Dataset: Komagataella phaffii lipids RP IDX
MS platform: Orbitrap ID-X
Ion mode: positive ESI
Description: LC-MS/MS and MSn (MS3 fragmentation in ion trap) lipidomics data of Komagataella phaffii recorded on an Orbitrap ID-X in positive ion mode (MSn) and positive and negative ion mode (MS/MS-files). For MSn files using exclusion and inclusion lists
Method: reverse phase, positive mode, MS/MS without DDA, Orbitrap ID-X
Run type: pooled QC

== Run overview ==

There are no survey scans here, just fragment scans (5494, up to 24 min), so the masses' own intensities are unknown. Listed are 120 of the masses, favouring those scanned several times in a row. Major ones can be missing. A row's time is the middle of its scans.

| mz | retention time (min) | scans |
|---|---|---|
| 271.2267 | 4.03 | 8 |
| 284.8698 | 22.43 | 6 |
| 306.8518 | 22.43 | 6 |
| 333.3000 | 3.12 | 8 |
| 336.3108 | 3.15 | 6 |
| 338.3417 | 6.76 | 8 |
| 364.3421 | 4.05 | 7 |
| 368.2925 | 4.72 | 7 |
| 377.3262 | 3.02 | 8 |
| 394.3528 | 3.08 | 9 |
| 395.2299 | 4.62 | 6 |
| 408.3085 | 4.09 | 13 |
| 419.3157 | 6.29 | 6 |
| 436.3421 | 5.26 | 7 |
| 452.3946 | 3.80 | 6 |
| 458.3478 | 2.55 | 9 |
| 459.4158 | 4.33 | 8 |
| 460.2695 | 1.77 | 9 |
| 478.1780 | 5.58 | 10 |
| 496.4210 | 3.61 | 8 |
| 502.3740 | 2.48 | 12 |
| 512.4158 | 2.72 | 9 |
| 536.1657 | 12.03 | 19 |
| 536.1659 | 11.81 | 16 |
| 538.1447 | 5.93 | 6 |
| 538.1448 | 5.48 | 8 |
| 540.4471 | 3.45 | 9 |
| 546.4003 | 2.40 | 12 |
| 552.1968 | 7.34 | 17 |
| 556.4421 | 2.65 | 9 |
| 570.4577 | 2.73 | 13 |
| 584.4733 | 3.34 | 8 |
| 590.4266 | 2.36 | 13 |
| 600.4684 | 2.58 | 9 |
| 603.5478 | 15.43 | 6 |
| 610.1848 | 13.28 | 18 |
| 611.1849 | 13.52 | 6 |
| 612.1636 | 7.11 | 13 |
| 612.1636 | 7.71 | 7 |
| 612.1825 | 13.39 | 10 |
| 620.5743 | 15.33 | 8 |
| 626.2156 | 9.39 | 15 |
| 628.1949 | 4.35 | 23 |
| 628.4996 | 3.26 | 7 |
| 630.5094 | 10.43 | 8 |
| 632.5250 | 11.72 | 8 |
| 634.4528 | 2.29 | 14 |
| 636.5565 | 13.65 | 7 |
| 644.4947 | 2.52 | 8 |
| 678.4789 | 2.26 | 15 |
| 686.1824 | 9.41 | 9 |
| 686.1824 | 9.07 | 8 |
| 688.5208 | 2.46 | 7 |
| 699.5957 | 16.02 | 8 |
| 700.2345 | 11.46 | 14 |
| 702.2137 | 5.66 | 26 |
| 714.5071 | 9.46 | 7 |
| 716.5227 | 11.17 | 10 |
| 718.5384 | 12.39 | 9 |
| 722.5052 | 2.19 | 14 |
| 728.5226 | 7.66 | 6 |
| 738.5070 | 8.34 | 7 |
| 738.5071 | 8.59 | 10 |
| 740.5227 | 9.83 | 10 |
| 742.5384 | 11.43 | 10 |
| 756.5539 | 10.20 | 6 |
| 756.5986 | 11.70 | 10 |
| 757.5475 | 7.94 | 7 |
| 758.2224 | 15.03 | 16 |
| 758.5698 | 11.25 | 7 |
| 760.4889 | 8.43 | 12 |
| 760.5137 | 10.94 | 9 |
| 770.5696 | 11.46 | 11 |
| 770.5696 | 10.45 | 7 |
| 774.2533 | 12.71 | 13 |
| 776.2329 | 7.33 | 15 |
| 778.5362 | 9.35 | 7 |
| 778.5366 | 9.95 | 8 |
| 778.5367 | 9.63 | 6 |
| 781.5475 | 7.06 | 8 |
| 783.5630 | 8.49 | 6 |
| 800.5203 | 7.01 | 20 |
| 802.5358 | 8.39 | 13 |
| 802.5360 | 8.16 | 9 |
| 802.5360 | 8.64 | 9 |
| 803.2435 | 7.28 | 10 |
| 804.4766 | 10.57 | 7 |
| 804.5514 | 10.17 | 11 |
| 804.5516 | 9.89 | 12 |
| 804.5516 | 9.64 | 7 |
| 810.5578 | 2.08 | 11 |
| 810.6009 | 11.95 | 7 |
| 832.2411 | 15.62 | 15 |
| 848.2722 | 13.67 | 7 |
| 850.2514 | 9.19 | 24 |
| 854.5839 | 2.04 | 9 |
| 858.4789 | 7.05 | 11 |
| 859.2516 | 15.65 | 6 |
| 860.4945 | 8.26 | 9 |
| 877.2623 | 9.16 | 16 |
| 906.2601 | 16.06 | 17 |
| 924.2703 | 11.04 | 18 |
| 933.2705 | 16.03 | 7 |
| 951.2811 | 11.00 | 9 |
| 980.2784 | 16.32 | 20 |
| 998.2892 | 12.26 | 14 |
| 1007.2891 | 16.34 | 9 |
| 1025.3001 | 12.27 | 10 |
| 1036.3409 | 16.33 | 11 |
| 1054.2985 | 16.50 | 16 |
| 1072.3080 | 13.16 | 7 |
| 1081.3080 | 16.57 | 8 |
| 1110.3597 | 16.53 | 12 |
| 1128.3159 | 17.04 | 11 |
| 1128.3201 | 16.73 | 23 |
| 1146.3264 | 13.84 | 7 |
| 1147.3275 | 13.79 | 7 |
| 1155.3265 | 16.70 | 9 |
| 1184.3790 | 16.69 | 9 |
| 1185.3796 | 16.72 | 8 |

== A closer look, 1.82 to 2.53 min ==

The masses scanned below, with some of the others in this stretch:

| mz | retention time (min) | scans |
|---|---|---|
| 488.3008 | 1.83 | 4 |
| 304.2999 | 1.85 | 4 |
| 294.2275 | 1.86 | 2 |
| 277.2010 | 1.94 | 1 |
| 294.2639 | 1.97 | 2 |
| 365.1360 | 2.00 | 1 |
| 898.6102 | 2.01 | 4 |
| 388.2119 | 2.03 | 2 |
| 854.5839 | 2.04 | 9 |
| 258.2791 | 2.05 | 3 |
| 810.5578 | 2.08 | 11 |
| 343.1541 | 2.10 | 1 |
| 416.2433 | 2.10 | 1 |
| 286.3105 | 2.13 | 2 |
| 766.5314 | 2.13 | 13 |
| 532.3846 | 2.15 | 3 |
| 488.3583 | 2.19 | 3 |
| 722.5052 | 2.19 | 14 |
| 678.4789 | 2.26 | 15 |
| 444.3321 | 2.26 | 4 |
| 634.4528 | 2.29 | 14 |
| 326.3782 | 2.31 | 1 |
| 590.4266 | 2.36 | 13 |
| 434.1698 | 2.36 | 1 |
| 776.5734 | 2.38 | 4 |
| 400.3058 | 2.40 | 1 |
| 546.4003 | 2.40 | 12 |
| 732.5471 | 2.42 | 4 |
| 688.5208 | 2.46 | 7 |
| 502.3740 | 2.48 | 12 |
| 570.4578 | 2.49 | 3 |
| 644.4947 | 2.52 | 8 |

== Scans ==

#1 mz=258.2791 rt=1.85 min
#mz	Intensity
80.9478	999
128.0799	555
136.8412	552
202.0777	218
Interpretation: Best ion formula, uncertain: C16H36NO+. Some main peaks are unassigned, so the spectrum may be mixed.

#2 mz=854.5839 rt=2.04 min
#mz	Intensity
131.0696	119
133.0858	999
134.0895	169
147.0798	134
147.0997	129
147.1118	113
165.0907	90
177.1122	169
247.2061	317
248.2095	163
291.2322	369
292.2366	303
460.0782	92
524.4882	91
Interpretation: [M+NH4]+ of C43H80O15; a weak lead is CCCCCCCCCc1ccc(OCCOCCOCCOCCOCCOCCOCCOCCOCCOCCOCCOCCOCCOCCO)cc1 or something close to it. This scan alone may not settle the call. Estimated probability 0.51.
Annotated peaks: 131.0696 = C6H11O3+; 133.0858 = C6H13O3+; 147.0798 = C10H11O+; 165.0907 = C10H13O2+; 177.1122 = C8H17O4+; 247.2061 = C17H27O+; 291.2322 = C19H31O2+
Chance of each structure for C43H80O15 [M+NH4]+: 0.16 CCCCCCCCCc1ccc(OCCOCCOCCOCCOCCOCCOCCOCCOCCOCCOCCOCCOCCOCCO)cc1; 0.03 CCC(C)CCC(CC)c1ccc(OCCOCCOCCOCCOCCOCCOCCOCCOCCOCCOCCOCCOCCOCCO)cc1; 0.81 not listed

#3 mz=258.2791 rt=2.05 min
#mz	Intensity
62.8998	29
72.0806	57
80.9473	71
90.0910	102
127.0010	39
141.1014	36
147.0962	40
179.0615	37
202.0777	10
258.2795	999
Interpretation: Best ion formula, uncertain: C16H36NO+.

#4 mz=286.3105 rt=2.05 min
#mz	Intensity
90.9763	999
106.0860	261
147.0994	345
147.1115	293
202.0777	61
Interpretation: Best ion formula, uncertain: C18H40NO+. Some main peaks are unassigned, so the spectrum may be mixed.

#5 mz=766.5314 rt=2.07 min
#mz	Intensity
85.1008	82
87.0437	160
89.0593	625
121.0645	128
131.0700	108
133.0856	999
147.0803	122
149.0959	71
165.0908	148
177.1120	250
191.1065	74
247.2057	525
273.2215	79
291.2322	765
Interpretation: [M+NH4]+ of C39H72O13; a weak lead is CCCCCCCCCc1ccc(OCCOCCOCCOCCOCCOCCOCCOCCOCCOCCOCCOCCO)cc1 or something close to it. Estimated probability 0.52.
Annotated peaks: 85.1008 = C6H13+; 87.0437 = C4H7O2+; 89.0593 = C4H9O2+; 121.0645 = C8H9O+; 131.0700 = C6H11O3+; 133.0856 = C6H13O3+; 147.0803 = C10H11O+; 149.0959 = C10H13O+; 165.0908 = C10H13O2+; 177.1120 = C8H17O4+; 191.1065 = C12H15O2+; 247.2057 = C17H27O+; 273.2215 = C19H29O+; 291.2322 = C19H31O2+
Chance of each structure for C39H72O13 [M+NH4]+: 0.33 CCCCCCCCCc1ccc(OCCOCCOCCOCCOCCOCCOCCOCCOCCOCCOCCOCCO)cc1; 0.04 CCCCCCC(C)(C)c1ccc(OCCOCCOCCOCCOCCOCCOCCOCCOCCOCCOCCOCCO)cc1; 0.63 not listed

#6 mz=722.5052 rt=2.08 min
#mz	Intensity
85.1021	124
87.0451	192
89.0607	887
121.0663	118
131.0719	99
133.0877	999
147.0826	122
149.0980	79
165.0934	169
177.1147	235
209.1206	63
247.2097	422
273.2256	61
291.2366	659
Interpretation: The ion is C37H72NO12+. This scan alone may not settle the call.

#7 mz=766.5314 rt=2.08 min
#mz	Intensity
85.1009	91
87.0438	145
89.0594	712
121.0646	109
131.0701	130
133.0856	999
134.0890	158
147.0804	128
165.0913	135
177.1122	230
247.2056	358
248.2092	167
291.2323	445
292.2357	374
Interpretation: [M+NH4]+ of C39H72O13; a weak lead is CCCCCCCCCc1ccc(OCCOCCOCCOCCOCCOCCOCCOCCOCCOCCOCCOCCO)cc1 or something close to it. Estimated probability 0.52.
Annotated peaks: 85.1009 = C6H13+; 87.0438 = C4H7O2+; 89.0594 = C4H9O2+; 121.0646 = C8H9O+; 131.0701 = C6H11O3+; 133.0856 = C6H13O3+; 147.0804 = C10H11O+; 165.0913 = C10H13O2+; 177.1122 = C8H17O4+; 247.2056 = C17H27O+
Chance of each structure for C39H72O13 [M+NH4]+: 0.33 CCCCCCCCCc1ccc(OCCOCCOCCOCCOCCOCCOCCOCCOCCOCCOCCOCCO)cc1; 0.04 CCCCCCC(C)(C)c1ccc(OCCOCCOCCOCCOCCOCCOCCOCCOCCOCCOCCOCCO)cc1; 0.63 not listed

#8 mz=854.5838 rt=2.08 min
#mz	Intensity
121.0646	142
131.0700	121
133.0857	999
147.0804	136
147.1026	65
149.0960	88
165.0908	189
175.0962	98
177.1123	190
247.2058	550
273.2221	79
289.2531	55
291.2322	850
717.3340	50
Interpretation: [M+NH4]+ of C43H80O15; a weak lead is CCCCCCCCCc1ccc(OCCOCCOCCOCCOCCOCCOCCOCCOCCOCCOCCOCCOCCOCCO)cc1 or something close to it. Estimated probability 0.52.
Annotated peaks: 121.0646 = C8H9O+; 131.0700 = C6H11O3+; 133.0857 = C6H13O3+; 147.0804 = C10H11O+; 149.0960 = C10H13O+; 165.0908 = C10H13O2+; 175.0962 = C8H15O4+; 177.1123 = C8H17O4+; 247.2058 = C17H27O+; 291.2322 = C19H31O2+
Chance of each structure for C43H80O15 [M+NH4]+: 0.23 CCCCCCCCCc1ccc(OCCOCCOCCOCCOCCOCCOCCOCCOCCOCCOCCOCCOCCOCCO)cc1; 0.04 CCC(C)CCC(CC)c1ccc(OCCOCCOCCOCCOCCOCCOCCOCCOCCOCCOCCOCCOCCOCCO)cc1; 0.03 CCCCCCC(C)(C)c1ccc(OCCOCCOCCOCCOCCOCCOCCOCCOCCOCCOCCOCCOCCOCCO)cc1; 0.70 not listed

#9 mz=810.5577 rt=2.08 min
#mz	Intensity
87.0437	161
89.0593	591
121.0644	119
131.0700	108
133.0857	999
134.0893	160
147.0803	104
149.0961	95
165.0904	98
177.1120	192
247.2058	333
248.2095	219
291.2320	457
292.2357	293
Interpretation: [M+NH4]+ of C41H76O14; a weak lead is CCCCCCCCCc1ccc(OCCOCCOCCOCCOCCOCCOCCOCCOCCOCCOCCOCCOCCO)cc1 or something close to it. This scan alone may not settle the call. Estimated probability 0.52.
Annotated peaks: 87.0437 = C4H7O2+; 89.0593 = C4H9O2+; 121.0644 = C8H9O+; 131.0700 = C6H11O3+; 133.0857 = C6H13O3+; 147.0803 = C10H11O+; 149.0961 = C10H13O+; 165.0904 = C10H13O2+; 177.1120 = C8H17O4+; 247.2058 = C17H27O+; 291.2320 = C19H31O2+
Chance of each structure for C41H76O14 [M+NH4]+: 0.31 CCCCCCCCCc1ccc(OCCOCCOCCOCCOCCOCCOCCOCCOCCOCCOCCOCCOCCO)cc1; 0.05 CCC(C)CCC(CC)c1ccc(OCCOCCOCCOCCOCCOCCOCCOCCOCCOCCOCCOCCOCCO)cc1; 0.04 CCCCCCC(C)(C)c1ccc(OCCOCCOCCOCCOCCOCCOCCOCCOCCOCCOCCOCCOCCO)cc1; 0.03 CCCCCC(C)(CC)c1ccc(OCCOCCOCCOCCOCCOCCOCCOCCOCCOCCOCCOCCOCCO)cc1; 0.57 not listed

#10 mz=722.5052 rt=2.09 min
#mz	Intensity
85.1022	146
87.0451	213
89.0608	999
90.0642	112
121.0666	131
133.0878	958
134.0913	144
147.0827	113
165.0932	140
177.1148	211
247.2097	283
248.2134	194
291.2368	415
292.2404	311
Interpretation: The ion is C37H72NO12+. This scan alone may not settle the call.

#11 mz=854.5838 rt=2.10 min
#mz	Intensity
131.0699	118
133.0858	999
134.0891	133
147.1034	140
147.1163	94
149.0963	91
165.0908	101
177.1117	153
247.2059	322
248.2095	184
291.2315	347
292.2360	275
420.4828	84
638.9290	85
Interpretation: Best ion formula, uncertain: C43H84NO15+. Estimated probability 0.53.
Annotated peaks: 131.0699 = C6H11O3+; 133.0858 = C6H13O3+; 147.1163 = C11H15+; 149.0963 = C10H13O+; 165.0908 = C10H13O2+; 177.1117 = C8H17O4+; 247.2059 = C17H27O+; 291.2315 = C19H31O2+

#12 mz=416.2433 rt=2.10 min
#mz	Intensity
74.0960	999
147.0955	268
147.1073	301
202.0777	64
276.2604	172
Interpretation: Best ion formula, uncertain: C24H34NO5+. Estimated probability 0.60.
Annotated peaks: 74.0960 = C4H12N+

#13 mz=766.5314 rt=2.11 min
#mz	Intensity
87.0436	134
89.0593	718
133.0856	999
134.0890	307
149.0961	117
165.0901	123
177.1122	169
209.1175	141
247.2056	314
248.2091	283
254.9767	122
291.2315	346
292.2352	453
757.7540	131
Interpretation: [M+NH4]+ of C39H72O13; a weak lead is CCCCCCCCCc1ccc(OCCOCCOCCOCCOCCOCCOCCOCCOCCOCCOCCOCCO)cc1 or something close to it. Estimated probability 0.51.
Annotated peaks: 87.0436 = C4H7O2+; 89.0593 = C4H9O2+; 133.0856 = C6H13O3+; 149.0961 = C10H13O+; 165.0901 = C10H13O2+; 177.1122 = C8H17O4+; 209.1175 = C12H17O3+; 247.2056 = C17H27O+; 291.2315 = C19H31O2+
Chance of each structure for C39H72O13 [M+NH4]+: 0.35 CCCCCCCCCc1ccc(OCCOCCOCCOCCOCCOCCOCCOCCOCCOCCOCCOCCO)cc1; 0.65 not listed

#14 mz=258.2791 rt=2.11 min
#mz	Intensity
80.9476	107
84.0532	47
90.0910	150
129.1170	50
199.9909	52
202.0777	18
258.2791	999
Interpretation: Best ion formula, uncertain: C16H36NO+.

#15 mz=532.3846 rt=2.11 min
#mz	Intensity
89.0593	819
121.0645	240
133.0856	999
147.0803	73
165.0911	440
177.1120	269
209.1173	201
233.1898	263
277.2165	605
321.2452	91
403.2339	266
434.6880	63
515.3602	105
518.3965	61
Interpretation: The ion is C28H54NO8+. Estimated probability 1.00. Class: Benzene and substituted derivatives.
Annotated peaks: 121.0645 = C8H9O+; 147.0803 = C10H11O+; 165.0911 = C10H13O2+; 209.1173 = C12H17O3+; 233.1898 = C16H25O+; 277.2165 = C18H29O2+

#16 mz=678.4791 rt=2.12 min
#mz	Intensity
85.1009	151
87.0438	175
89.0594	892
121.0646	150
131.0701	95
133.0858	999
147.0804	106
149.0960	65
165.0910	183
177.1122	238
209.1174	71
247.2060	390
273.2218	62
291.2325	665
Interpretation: [M+NH4]+ of C35H64O11; a weak lead is CCCCCCCCCc1ccc(OCCOCCOCCOCCOCCOCCOCCOCCOCCOCCO)cc1 or something close to it. Estimated probability 0.52. Class: Phenol ethers.
Annotated peaks: 85.1009 = C6H13+; 87.0438 = C4H7O2+; 89.0594 = C4H9O2+; 121.0646 = C8H9O+; 131.0701 = C6H11O3+; 133.0858 = C6H13O3+; 147.0804 = C10H11O+; 149.0960 = C10H13O+; 165.0910 = C10H13O2+; 177.1122 = C8H17O4+; 209.1174 = C12H17O3+; 247.2060 = C17H27O+
Chance of each structure for C35H64O11 [M+NH4]+: 0.18 CCCCCCCCCc1ccc(OCCOCCOCCOCCOCCOCCOCCOCCOCCOCCO)cc1; 0.14 CCCCCCC(C)(C)c1ccc(OCCOCCOCCOCCOCCOCCOCCOCCOCCOCCO)cc1; 0.06 CC(C)CC(C)CC(C)c1ccc(OCCOCCOCCOCCOCCOCCOCCOCCOCCOCCO)cc1; 0.62 not listed

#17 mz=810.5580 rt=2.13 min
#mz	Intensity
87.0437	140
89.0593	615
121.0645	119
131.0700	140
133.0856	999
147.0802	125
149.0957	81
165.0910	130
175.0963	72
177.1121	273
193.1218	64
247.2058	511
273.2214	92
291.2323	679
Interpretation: [M+NH4]+ of C41H76O14; a weak lead is CCCCCCCCCc1ccc(OCCOCCOCCOCCOCCOCCOCCOCCOCCOCCOCCOCCOCCO)cc1 or something close to it. Estimated probability 0.52.
Annotated peaks: 87.0437 = C4H7O2+; 89.0593 = C4H9O2+; 121.0645 = C8H9O+; 131.0700 = C6H11O3+; 133.0856 = C6H13O3+; 147.0802 = C10H11O+; 149.0957 = C10H13O+; 165.0910 = C10H13O2+; 175.0963 = C8H15O4+; 177.1121 = C8H17O4+; 193.1218 = C12H17O2+; 247.2058 = C17H27O+; 273.2214 = C19H29O+
Chance of each structure for C41H76O14 [M+NH4]+: 0.38 CCCCCCCCCc1ccc(OCCOCCOCCOCCOCCOCCOCCOCCOCCOCCOCCOCCOCCO)cc1; 0.06 CCC(C)CCC(CC)c1ccc(OCCOCCOCCOCCOCCOCCOCCOCCOCCOCCOCCOCCOCCO)cc1; 0.05 CCCCCCC(C)(C)c1ccc(OCCOCCOCCOCCOCCOCCOCCOCCOCCOCCOCCOCCOCCO)cc1; 0.04 CCCCCC(C)(CC)c1ccc(OCCOCCOCCOCCOCCOCCOCCOCCOCCOCCOCCOCCOCCO)cc1; 0.47 not listed

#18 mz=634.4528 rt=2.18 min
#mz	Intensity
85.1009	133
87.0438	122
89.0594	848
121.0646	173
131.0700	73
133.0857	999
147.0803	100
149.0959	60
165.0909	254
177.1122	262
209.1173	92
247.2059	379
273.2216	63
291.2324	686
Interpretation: Nonoxynol-9, C33H60O10, [M+NH4]+, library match (level 2). SMILES CCCCCCCCCc1ccc(OCCOCCOCCOCCOCCOCCOCCOCCOCCO)cc1.
Annotated peaks: 85.1009 = C6H13+ from *CCCCCC; 87.0438 = C4H7O2+; 89.0594 = C4H9O2+ from *CCOCCO; 121.0646 = C8H9O+; 131.0700 = C6H11O3+; 133.0857 = C6H13O3+ from *CCOCCOCCO; 147.0803 = C10H11O+; 149.0959 = C10H13O+; 165.0909 = C10H13O2+; 177.1122 = C8H17O4+ from *CCOCCOCCOCCO; 209.1173 = C12H17O3+; 247.2059 = C17H27O+ from *CCOc1ccc(CCCCCCCCC)cc1; 273.2216 = C19H29O+

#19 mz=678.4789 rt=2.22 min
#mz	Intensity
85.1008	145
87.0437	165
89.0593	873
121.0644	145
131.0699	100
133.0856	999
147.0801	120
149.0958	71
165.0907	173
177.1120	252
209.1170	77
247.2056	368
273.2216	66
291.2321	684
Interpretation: [M+NH4]+ of C35H64O11; a weak lead is CCCCCCCCCc1ccc(OCCOCCOCCOCCOCCOCCOCCOCCOCCOCCO)cc1 or something close to it. Estimated probability 0.52. Class: Phenol ethers.
Annotated peaks: 85.1008 = C6H13+; 87.0437 = C4H7O2+; 89.0593 = C4H9O2+; 121.0644 = C8H9O+; 131.0699 = C6H11O3+; 133.0856 = C6H13O3+; 147.0801 = C10H11O+; 149.0958 = C10H13O+; 165.0907 = C10H13O2+; 177.1120 = C8H17O4+; 209.1170 = C12H17O3+; 247.2056 = C17H27O+; 273.2216 = C19H29O+; 291.2321 = C19H31O2+
Chance of each structure for C35H64O11 [M+NH4]+: 0.18 CCCCCCCCCc1ccc(OCCOCCOCCOCCOCCOCCOCCOCCOCCOCCO)cc1; 0.14 CCCCCCC(C)(C)c1ccc(OCCOCCOCCOCCOCCOCCOCCOCCOCCOCCO)cc1; 0.06 CC(C)CC(C)CC(C)c1ccc(OCCOCCOCCOCCOCCOCCOCCOCCOCCOCCO)cc1; 0.62 not listed

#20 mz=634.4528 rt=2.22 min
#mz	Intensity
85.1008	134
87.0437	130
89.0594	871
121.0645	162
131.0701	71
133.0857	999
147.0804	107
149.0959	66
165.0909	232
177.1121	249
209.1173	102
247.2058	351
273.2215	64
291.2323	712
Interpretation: Neutral formula C33H60O10 ([M+NH4]+); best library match Nonoxynol-9, SMILES O(CCOCCOCCOCCOCCO)CCOCCOCCOCCOc1ccc(CCCCCCCCC)cc1.
Annotated peaks: 85.1008 = C6H13+ from *CCCCCC; 87.0437 = C4H7O2+; 89.0594 = C4H9O2+ from *CCOCCO; 121.0645 = C8H9O+; 131.0701 = C6H11O3+; 133.0857 = C6H13O3+ from *CCOCCOCCO; 147.0804 = C10H11O+; 149.0959 = C10H13O+; 165.0909 = C10H13O2+; 177.1121 = C8H17O4+ from *CCOCCOCCOCCO; 209.1173 = C12H17O3+; 247.2058 = C17H27O+ from *CCOc1ccc(CCCCCCCCC)cc1; 273.2215 = C19H29O+

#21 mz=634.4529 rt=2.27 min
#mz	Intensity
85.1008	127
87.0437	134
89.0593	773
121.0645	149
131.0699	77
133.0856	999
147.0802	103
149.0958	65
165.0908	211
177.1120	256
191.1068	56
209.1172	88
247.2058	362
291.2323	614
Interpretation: [M+NH4]+, C33H60O10, CCCCCCCCCc1ccc(OCCOCCOCCOCCOCCOCCOCCOCCOCCO)cc1, Nonoxynol-9 [level 2].
Annotated peaks: 85.1008 = C6H13+ from *CCCCCC; 87.0437 = C4H7O2+; 89.0593 = C4H9O2+ from *CCOCCO; 121.0645 = C8H9O+; 131.0699 = C6H11O3+; 133.0856 = C6H13O3+ from *CCOCCOCCO; 147.0802 = C10H11O+; 149.0958 = C10H13O+; 165.0908 = C10H13O2+; 177.1120 = C8H17O4+ from *CCOCCOCCOCCO; 191.1068 = C12H15O2+; 209.1172 = C12H17O3+; 247.2058 = C17H27O+ from *CCOc1ccc(CCCCCCCCC)cc1; 291.2323 = C19H31O2+ from *CCOCCOc1ccc(CCCCCCCCC)cc1

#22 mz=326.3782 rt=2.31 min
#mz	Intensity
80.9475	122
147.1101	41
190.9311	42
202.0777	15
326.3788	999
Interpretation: Best ion formula, uncertain: C22H48N+.

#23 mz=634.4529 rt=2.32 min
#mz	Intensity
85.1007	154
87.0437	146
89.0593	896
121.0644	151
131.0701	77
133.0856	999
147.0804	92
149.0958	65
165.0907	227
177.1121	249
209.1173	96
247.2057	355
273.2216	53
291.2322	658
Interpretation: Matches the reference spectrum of Nonoxynol-9. Formula C33H60O10, ion [M+NH4]+, structure CCCCCCCCCc1ccc(OCCOCCOCCOCCOCCOCCOCCOCCOCCO)cc1.
Annotated peaks: 85.1007 = C6H13+ from *CCCCCC; 87.0437 = C4H7O2+; 89.0593 = C4H9O2+ from *CCOCCO; 121.0644 = C8H9O+; 131.0701 = C6H11O3+; 133.0856 = C6H13O3+ from *CCOCCOCCO; 147.0804 = C10H11O+; 149.0958 = C10H13O+; 165.0907 = C10H13O2+; 177.1121 = C8H17O4+ from *CCOCCOCCOCCO; 209.1173 = C12H17O3+; 247.2057 = C17H27O+ from *CCOc1ccc(CCCCCCCCC)cc1; 273.2216 = C19H29O+; 291.2322 = C19H31O2+ from *CCOCCOc1ccc(CCCCCCCCC)cc1

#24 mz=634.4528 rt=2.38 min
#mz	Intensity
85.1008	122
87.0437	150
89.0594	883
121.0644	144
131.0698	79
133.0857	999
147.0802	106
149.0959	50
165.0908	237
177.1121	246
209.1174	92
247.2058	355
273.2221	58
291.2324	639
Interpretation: Neutral formula C33H60O10 ([M+NH4]+); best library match Nonoxynol-9, SMILES C(COCCOCCOCCOCCOCCOCCOCCO)OCCOc1ccc(CCCCCCCCC)cc1.
Annotated peaks: 85.1008 = C6H13+ from *CCCCCC; 87.0437 = C4H7O2+; 89.0594 = C4H9O2+ from *CCOCCO; 121.0644 = C8H9O+; 131.0698 = C6H11O3+; 133.0857 = C6H13O3+ from *CCOCCOCCO; 147.0802 = C10H11O+; 149.0959 = C10H13O+; 165.0908 = C10H13O2+; 177.1121 = C8H17O4+ from *CCOCCOCCOCCO; 209.1174 = C12H17O3+; 247.2058 = C17H27O+ from *CCOc1ccc(CCCCCCCCC)cc1

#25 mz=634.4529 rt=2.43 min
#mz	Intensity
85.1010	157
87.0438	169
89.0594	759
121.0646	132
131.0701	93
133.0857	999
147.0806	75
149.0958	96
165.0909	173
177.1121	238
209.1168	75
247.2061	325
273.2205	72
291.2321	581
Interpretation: Level 3: C33H60O10 | [M+NH4]+ | Nonoxynol-9 or isomer | CCCCCCCCCc1ccc(OCCOCCOCCOCCOCCOCCOCCOCCOCCO)cc1.
Annotated peaks: 85.1010 = C6H13+; 87.0438 = C4H7O2+; 89.0594 = C4H9O2+; 121.0646 = C8H9O+; 131.0701 = C6H11O3+; 133.0857 = C6H13O3+; 147.0806 = C10H11O+; 149.0958 = C10H13O+; 165.0909 = C10H13O2+; 177.1121 = C8H17O4+; 209.1168 = C12H17O3+; 247.2061 = C17H27O+; 273.2205 = C19H29O+; 291.2321 = C19H31O2+

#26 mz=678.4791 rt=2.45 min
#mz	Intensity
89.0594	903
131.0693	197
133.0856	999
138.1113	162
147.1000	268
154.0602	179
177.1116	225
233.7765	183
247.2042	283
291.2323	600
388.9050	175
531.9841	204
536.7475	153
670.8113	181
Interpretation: Likely formula C35H64O11 ([M+NH4]+, ion C35H68NO11+). Estimated probability 0.82.
Annotated peaks: 89.0594 = C4H9O2+; 131.0693 = C6H11O3+; 133.0856 = C6H13O3+; 177.1116 = C8H17O4+; 247.2042 = C17H27O+; 291.2323 = C19H31O2+
Chance of each structure for C35H64O11 [M+NH4]+: 0.46 CCCCCCCCCc1ccc(OCCOCCOCCOCCOCCOCCOCCOCCOCCOCCO)cc1; 0.04 CCCCCCCCCc1ccccc1OCCOCCOCCOCCOCCOCCOCCOCCOCCOCCO; 0.50 not listed

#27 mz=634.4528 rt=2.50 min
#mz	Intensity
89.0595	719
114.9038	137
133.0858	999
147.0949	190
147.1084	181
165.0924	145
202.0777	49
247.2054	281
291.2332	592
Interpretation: Tentatively Nonoxynol-9, CCCCCCCCCc1ccc(OCCOCCOCCOCCOCCOCCOCCOCCOCCO)cc1 (C33H60O10, [M+NH4]+). Estimated probability 0.68.
Annotated peaks: 89.0595 = C4H9O2+; 133.0858 = C6H13O3+; 247.2054 = C17H27O+
Chance of each structure for C33H60O10 [M+NH4]+: 0.68 Nonoxynol-9, CCCCCCCCCc1ccc(OCCOCCOCCOCCOCCOCCOCCOCCOCCO)cc1; 0.03 CCC(C)CC(C)(CC)c1ccc(OCCOCCOCCOCCOCCOCCOCCOCCOCCO)cc1; 0.29 not listed

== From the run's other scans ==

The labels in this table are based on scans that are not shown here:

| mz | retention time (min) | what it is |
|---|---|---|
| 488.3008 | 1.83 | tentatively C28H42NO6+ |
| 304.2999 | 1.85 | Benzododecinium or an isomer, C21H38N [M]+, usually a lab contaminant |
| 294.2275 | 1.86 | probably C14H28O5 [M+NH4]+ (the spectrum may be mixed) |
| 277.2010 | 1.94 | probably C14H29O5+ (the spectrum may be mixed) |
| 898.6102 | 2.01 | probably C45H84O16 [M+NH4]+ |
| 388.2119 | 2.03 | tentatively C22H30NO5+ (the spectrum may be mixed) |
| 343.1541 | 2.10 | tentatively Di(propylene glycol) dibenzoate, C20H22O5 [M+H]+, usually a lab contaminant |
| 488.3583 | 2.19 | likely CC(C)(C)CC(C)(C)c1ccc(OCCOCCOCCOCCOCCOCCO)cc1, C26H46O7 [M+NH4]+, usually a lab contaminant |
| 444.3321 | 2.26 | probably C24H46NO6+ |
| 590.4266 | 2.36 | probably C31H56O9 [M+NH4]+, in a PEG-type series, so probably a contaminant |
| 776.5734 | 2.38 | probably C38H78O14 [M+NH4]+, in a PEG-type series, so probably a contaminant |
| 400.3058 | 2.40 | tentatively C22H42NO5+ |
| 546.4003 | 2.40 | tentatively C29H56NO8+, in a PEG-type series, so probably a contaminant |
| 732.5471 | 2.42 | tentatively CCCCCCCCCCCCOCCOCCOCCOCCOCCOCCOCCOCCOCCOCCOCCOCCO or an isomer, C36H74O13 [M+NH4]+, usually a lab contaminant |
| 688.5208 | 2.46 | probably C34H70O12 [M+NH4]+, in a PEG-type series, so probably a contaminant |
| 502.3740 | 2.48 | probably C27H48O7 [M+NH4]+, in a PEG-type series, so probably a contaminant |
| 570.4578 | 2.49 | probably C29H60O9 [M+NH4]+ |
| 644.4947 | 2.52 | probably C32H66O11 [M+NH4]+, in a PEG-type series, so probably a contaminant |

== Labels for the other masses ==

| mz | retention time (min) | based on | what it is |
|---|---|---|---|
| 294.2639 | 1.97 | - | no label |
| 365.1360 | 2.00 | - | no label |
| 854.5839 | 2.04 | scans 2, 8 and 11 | tentatively CCCCCCCCCc1ccc(OCCOCCOCCOCCOCCOCCOCCOCCOCCOCCOCCOCCOCCOCCO)cc1 or an isomer, C43H80O15 [M+NH4]+, usually a lab contaminant |
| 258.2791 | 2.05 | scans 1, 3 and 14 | tentatively C16H36NO+ (the spectrum may be mixed) |
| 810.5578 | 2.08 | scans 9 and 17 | tentatively CCCCCCCCCc1ccc(OCCOCCOCCOCCOCCOCCOCCOCCOCCOCCOCCOCCOCCO)cc1 or an isomer, C41H76O14 [M+NH4]+, usually a lab contaminant |
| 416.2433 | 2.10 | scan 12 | tentatively C24H34NO5+ |
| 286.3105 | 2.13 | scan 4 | tentatively C18H40NO+ (the spectrum may be mixed) |
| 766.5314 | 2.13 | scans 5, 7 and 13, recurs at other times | tentatively CCCCCCCCCc1ccc(OCCOCCOCCOCCOCCOCCOCCOCCOCCOCCOCCOCCO)cc1 or an isomer, C39H72O13 [M+NH4]+, usually a lab contaminant (perhaps background, or a peak's tail) |
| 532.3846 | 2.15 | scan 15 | C28H54NO8+ |
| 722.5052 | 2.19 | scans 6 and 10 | probably C37H72NO12+, in a PEG-type series, so probably a contaminant |
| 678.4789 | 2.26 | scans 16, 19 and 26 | tentatively CCCCCCCCCc1ccc(OCCOCCOCCOCCOCCOCCOCCOCCOCCOCCO)cc1 or an isomer, C35H64O11 [M+NH4]+, usually a lab contaminant |
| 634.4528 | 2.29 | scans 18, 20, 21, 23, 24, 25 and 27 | putatively Nonoxynol-9, C33H60O10 [M+NH4]+, usually a lab contaminant |
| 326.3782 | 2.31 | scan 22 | tentatively C22H48N+ |
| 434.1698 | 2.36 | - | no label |